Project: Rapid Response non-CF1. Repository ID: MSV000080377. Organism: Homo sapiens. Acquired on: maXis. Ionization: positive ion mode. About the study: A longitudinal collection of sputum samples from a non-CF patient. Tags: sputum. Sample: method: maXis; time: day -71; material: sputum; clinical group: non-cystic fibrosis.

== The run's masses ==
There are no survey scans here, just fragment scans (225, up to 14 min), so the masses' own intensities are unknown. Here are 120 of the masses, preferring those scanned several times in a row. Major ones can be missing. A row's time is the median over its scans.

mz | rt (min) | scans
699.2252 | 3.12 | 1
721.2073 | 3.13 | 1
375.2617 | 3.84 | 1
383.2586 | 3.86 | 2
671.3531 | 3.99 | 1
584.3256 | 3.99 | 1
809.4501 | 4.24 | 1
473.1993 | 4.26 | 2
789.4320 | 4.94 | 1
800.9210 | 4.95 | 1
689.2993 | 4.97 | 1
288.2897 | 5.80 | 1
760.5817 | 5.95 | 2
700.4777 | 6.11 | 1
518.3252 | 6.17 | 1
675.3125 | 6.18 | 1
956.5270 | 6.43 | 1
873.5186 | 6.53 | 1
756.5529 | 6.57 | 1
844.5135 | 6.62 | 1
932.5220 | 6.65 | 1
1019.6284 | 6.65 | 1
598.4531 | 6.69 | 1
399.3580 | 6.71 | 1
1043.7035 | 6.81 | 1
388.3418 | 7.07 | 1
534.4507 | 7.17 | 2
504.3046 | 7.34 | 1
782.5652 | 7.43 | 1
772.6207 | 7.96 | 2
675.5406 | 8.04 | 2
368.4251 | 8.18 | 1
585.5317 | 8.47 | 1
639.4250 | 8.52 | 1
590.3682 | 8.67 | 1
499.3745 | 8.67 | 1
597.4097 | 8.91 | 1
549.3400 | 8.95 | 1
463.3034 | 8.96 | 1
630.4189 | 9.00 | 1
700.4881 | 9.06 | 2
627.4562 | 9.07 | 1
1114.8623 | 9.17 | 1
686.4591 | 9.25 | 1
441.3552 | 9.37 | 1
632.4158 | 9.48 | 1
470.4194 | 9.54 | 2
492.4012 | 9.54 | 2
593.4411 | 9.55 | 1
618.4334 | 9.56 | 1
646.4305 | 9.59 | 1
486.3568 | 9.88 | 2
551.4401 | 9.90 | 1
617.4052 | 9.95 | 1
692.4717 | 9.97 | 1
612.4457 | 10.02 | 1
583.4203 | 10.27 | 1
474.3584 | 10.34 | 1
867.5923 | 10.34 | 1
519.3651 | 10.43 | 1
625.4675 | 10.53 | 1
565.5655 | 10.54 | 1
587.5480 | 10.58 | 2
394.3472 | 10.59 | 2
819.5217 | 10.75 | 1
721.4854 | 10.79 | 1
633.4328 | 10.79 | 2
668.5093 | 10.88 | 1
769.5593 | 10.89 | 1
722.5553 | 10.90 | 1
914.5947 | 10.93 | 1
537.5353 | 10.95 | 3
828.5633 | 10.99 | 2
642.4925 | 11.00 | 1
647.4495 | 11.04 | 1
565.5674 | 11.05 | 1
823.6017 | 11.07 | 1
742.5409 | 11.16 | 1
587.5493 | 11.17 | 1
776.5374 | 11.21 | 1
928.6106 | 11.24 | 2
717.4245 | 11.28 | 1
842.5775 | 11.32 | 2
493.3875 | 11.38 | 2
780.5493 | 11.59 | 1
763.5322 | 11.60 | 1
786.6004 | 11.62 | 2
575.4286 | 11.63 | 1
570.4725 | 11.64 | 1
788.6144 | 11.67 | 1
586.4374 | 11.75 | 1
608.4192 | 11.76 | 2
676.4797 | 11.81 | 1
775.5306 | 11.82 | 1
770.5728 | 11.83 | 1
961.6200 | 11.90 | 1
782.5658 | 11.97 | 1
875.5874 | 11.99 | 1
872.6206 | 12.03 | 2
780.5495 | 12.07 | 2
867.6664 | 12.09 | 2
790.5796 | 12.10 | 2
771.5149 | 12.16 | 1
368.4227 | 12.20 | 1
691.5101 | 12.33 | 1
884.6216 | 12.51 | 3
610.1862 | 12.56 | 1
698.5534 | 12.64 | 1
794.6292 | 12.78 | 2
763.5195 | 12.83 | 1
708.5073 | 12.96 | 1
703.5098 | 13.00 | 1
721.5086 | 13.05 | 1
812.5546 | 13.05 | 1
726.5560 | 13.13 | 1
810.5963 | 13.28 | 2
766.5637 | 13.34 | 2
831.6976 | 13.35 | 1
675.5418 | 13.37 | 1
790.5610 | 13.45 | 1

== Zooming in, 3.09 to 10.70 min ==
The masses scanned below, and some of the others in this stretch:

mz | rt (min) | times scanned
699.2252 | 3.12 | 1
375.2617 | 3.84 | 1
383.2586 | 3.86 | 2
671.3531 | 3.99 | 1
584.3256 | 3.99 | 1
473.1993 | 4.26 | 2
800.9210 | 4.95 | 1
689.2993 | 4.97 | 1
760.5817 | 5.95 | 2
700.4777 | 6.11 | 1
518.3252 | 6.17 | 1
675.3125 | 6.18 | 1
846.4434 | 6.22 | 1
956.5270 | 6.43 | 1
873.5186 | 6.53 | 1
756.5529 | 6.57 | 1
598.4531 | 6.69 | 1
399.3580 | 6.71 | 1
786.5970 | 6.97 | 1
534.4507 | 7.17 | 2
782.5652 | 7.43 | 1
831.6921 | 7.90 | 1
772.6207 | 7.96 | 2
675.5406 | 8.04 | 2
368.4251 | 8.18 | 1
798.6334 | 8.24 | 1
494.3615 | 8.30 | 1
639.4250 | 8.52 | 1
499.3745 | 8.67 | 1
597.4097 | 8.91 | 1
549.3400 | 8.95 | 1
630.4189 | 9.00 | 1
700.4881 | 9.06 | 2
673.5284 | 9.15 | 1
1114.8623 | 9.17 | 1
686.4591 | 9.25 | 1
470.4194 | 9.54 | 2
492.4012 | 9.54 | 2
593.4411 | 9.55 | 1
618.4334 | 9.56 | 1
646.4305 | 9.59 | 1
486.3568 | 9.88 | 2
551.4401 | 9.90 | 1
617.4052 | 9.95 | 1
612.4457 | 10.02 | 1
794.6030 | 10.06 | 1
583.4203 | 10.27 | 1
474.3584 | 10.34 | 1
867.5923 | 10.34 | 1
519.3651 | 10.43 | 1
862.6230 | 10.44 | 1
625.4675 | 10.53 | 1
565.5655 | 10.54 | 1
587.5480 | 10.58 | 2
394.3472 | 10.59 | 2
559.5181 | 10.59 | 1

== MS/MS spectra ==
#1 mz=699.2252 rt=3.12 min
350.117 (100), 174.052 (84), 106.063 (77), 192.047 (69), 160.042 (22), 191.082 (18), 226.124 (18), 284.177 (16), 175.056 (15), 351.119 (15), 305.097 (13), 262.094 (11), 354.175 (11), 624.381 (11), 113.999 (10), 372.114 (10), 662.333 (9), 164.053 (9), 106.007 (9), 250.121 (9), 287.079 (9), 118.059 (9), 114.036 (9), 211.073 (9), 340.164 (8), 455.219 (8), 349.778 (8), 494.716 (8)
Composition C32H39N6O8S2+; not identified further. Confidence 1.00. Likely class: Lactams.

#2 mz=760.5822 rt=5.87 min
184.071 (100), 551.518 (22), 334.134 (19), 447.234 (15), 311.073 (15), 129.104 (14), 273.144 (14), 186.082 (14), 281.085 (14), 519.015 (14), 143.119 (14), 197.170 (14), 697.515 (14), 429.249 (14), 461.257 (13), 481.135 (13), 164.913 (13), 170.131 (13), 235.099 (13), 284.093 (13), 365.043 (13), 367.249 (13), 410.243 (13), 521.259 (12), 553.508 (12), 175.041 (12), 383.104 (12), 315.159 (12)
Ion formula probably C42H83NO8P+.

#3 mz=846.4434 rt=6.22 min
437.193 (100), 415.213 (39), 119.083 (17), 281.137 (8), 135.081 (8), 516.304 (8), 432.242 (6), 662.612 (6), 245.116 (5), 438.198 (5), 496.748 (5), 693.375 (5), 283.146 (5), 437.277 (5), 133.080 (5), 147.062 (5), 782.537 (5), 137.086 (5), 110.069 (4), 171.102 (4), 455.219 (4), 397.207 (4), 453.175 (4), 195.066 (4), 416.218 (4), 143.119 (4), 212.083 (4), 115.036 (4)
Ion formula probably C48H64NO12+. This ion alone may not settle the call. Confidence 0.56.

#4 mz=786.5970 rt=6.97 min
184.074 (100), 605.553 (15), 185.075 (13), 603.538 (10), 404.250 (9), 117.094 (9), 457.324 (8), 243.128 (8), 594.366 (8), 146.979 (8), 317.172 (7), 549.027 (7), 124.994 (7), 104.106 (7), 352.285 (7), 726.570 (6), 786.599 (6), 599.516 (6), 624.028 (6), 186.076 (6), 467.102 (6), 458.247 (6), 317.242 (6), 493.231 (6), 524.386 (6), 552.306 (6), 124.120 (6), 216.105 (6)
Peaks explained: 599.516 C36H72O4P+, 352.285 C21H38NO3+, 317.172 C12H30O7P+, 104.106 C5H14NO+. Ion formula probably C44H85NO8P+. Confidence 0.74. Likely class: Glycerophospholipids.

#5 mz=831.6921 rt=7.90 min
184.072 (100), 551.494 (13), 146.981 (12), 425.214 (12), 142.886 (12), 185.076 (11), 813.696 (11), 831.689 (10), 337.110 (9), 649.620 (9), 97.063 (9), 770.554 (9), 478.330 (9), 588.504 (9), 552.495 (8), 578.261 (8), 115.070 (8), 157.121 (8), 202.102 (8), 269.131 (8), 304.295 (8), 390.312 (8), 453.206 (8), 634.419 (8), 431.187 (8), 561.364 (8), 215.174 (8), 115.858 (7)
A weak lead: SM 42:1;O3, C47H95N2O7P, [M+H]+. Confidence 0.57.

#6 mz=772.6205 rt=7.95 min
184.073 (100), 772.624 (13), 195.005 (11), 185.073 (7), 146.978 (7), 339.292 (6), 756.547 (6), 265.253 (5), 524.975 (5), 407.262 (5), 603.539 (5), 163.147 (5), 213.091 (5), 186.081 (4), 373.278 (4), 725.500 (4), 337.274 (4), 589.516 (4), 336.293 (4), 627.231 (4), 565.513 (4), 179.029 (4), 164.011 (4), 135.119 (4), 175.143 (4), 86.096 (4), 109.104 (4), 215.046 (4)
Likely the lipid PC O-36:2 (C44H86NO7P, [M+H]+). Confidence 0.81.

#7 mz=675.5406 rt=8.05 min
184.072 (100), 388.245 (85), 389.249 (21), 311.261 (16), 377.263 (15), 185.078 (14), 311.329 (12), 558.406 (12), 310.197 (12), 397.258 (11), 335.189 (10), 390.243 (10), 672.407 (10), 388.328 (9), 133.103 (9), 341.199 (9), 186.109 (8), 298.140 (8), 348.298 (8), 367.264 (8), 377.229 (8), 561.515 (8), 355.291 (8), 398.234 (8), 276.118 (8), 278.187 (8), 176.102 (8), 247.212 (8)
Assigned product ions: 367.264 C25H35O2+, 311.329 C21H43O+, 298.140 C11H25NO6P+, 278.187 C13H29NO3P+. Ion formula probably C37H76N2O6P+.

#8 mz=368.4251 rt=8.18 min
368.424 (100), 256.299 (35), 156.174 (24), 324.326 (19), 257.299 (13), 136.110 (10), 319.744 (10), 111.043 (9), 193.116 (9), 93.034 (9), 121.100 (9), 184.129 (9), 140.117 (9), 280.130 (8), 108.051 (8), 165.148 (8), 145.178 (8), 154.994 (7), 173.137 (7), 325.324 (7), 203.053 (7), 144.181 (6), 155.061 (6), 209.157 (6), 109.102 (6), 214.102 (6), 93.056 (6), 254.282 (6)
Fragment formulas: 256.299 C17H38N+, 156.174 C10H22N+. Likely formula C25H54N ([M]+, ion C25H54N+).

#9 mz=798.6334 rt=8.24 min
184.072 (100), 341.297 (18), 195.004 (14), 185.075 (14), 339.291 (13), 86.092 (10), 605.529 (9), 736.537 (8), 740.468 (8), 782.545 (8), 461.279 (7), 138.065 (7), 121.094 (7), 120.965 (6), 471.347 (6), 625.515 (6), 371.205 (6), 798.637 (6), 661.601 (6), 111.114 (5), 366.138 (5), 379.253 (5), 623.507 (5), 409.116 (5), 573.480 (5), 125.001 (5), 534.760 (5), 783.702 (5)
Likely the lipid PC O-38:3 (C46H88NO7P, [M+H]+). Confidence 0.74.

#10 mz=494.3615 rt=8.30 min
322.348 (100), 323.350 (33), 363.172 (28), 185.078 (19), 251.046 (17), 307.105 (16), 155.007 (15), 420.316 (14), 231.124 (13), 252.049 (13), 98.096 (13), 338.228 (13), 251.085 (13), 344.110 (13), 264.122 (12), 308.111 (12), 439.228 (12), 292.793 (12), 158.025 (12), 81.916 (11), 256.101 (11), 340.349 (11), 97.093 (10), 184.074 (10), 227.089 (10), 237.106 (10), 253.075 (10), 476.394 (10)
Composition C25H53NO6P+; not identified further. A better scan would help confirm this.

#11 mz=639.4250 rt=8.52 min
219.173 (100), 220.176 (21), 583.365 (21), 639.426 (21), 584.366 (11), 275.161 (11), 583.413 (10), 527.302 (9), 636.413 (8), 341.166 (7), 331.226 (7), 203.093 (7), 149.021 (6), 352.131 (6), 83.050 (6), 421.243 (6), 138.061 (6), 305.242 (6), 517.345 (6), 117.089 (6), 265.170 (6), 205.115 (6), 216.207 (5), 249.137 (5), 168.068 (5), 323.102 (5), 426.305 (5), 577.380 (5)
Ion formula probably C39H59O7+. This ion alone may not settle the call. Confidence 0.64.

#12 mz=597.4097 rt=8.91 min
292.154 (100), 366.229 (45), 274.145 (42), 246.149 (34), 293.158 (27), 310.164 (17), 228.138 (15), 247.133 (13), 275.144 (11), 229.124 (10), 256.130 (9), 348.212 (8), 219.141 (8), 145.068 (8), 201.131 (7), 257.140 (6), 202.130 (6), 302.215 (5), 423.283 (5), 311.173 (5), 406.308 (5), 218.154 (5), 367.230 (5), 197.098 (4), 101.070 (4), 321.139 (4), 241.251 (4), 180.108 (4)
Ion formula probably C32H57N2O8+. Confidence 0.53.

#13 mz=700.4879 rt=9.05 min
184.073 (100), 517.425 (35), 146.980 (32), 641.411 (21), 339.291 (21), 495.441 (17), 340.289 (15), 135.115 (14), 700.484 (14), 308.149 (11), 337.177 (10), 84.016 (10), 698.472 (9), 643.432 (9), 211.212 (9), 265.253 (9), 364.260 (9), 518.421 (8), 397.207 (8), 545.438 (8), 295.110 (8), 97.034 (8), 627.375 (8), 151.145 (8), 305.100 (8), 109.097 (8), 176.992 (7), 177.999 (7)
Ion formula probably C38H71NO8P+. Confidence 0.64.

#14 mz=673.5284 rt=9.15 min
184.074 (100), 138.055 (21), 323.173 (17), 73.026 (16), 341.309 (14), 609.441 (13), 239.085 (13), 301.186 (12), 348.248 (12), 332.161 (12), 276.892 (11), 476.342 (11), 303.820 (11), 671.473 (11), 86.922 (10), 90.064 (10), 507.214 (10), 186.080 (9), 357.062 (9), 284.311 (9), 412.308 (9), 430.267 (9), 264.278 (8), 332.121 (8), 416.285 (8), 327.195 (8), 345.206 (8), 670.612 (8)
Assigned product ions: 323.173 C13H28N2O5P+, 138.055 C7H8NO2+. Ion formula probably C37H74N2O6P+. Confidence 0.68.

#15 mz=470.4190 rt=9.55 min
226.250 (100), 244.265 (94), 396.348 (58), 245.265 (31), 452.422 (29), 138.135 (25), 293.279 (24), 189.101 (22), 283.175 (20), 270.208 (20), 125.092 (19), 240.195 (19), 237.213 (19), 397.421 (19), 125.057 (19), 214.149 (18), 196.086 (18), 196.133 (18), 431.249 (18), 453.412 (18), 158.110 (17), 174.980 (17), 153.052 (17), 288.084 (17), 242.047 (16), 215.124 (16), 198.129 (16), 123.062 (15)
Ion formula probably C28H56NO4+. A better scan would help confirm this. Some main peaks are unassigned, so the spectrum may be mixed.

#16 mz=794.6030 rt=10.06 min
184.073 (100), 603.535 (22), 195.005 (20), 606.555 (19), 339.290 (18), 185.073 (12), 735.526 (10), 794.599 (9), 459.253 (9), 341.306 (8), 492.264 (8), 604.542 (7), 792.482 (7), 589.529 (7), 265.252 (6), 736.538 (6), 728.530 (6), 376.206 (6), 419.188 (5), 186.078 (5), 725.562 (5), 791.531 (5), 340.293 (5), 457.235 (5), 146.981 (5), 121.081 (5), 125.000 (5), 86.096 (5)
Likely formula C46H84NO7P ([M+H]+, ion C46H85NO7P+). Confidence 0.85. Likely class: Glycerophospholipids.

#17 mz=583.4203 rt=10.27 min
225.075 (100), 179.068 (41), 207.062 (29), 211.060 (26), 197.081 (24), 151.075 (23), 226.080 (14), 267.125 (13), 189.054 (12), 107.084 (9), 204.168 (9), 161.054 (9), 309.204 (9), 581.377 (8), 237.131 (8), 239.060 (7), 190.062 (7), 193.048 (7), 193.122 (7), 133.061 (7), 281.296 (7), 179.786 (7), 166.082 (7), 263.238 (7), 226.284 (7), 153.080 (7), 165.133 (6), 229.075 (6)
Ion formula probably C33H59O8+. This ion alone may not settle the call. Confidence 0.73.

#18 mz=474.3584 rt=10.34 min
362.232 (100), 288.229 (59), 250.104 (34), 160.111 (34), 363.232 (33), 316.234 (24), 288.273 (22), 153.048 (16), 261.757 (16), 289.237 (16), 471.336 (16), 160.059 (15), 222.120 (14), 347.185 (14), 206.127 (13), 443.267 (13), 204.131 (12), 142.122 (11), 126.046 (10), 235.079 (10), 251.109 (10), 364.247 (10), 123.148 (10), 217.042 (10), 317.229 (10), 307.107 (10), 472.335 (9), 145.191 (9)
Ion formula probably C29H48NO4+.

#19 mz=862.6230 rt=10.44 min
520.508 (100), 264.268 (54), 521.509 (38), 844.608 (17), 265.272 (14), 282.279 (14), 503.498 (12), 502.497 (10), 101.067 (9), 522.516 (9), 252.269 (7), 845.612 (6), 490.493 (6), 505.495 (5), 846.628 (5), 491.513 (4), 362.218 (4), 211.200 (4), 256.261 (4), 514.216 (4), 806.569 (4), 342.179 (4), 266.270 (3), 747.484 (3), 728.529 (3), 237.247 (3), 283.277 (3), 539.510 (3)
Fragment formulas: 520.508 C34H66NO2+, 502.497 C34H64NO+, 282.279 C18H36NO+, 264.268 C18H34N+. A weak lead: Hex2Cer 34:1;O2, C46H87NO13, [M+H]+. Confidence 0.60.

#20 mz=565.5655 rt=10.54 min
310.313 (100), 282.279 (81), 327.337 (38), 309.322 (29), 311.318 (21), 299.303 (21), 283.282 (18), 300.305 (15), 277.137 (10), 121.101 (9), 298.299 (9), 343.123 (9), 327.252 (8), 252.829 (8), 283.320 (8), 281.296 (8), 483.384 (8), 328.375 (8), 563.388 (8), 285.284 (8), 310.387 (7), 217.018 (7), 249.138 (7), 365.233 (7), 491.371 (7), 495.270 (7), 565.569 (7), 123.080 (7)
Fragment formulas: 327.337 C20H43N2O+, 282.279 C18H36NO+, 281.296 C18H37N2+, 121.101 C9H13+. Composition C36H73N2O2+; not identified further.

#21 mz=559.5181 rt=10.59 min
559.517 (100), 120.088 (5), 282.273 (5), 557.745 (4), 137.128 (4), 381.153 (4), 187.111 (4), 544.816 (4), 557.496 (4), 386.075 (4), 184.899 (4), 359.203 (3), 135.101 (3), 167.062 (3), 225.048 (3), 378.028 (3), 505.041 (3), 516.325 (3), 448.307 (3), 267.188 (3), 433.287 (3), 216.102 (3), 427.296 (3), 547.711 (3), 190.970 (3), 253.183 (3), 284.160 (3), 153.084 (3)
Composition C34H68N2NaO2+; not identified further. This ion alone may not settle the call.

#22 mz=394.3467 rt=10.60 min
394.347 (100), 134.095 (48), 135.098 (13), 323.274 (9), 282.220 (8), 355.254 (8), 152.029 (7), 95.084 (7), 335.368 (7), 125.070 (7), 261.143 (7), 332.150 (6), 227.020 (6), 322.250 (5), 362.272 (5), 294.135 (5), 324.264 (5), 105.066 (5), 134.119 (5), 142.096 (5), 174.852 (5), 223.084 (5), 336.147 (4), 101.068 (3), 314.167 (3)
Ion formula probably C28H44N+. A better scan would help confirm this.

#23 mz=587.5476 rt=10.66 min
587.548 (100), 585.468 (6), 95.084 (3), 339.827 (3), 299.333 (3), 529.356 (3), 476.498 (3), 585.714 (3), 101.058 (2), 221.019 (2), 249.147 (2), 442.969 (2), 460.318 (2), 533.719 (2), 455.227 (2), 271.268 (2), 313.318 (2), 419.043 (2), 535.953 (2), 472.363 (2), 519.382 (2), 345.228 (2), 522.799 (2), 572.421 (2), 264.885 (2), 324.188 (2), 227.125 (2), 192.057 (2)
Composition C36H72N2NaO2+; not identified further. This ion alone may not settle the call.

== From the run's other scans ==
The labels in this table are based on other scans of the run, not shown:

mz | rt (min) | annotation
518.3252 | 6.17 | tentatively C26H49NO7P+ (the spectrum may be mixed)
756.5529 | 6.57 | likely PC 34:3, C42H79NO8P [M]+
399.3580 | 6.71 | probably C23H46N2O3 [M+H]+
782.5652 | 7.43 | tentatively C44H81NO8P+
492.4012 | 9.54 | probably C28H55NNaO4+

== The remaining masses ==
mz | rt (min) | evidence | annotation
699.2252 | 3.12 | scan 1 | C32H39N6O8S2+
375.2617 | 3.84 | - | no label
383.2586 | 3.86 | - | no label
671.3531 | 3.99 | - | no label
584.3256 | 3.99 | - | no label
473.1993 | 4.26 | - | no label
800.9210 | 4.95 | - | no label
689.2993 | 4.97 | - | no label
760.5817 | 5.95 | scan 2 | tentatively C42H83NO8P+
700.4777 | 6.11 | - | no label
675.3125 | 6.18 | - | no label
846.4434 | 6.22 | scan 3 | tentatively C48H64NO12+
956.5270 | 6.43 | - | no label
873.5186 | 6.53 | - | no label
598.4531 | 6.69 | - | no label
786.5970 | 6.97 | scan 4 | tentatively C44H85NO8P+
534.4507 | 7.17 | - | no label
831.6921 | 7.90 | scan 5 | tentatively SM 42:1;O3, C47H95N2O7P [M+H]+
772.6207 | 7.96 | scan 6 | likely PC O-36:2, C44H86NO7P [M+H]+
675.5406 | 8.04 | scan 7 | tentatively C37H76N2O6P+
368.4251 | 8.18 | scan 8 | probably C25H54N [M]+
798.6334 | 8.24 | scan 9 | likely PC O-38:3, C46H88NO7P [M+H]+
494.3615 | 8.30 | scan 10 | probably C25H53NO6P+
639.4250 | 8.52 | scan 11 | tentatively C39H59O7+
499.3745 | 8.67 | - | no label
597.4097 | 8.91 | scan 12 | tentatively C32H57N2O8+
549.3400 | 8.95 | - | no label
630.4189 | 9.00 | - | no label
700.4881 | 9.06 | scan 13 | tentatively C38H71NO8P+
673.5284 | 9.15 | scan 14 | tentatively C37H74N2O6P+
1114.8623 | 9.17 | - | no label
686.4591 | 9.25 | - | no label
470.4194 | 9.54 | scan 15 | tentatively C28H56NO4+ (the spectrum may be mixed)
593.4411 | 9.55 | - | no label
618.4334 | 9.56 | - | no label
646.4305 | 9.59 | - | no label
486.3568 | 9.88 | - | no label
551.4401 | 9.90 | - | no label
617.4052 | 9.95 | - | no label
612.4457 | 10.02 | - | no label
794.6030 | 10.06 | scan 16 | probably C46H84NO7P [M+H]+
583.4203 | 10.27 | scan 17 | tentatively C33H59O8+
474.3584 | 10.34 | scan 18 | tentatively C29H48NO4+
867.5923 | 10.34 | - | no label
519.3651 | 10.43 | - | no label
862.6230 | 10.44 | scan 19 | tentatively Hex2Cer 34:1;O2, C46H87NO13 [M+H]+
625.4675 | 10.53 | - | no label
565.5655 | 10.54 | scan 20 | probably C36H73N2O2+
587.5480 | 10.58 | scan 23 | probably C36H72N2NaO2+
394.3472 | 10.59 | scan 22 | tentatively C28H44N+
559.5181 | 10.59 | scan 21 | probably C34H68N2NaO2+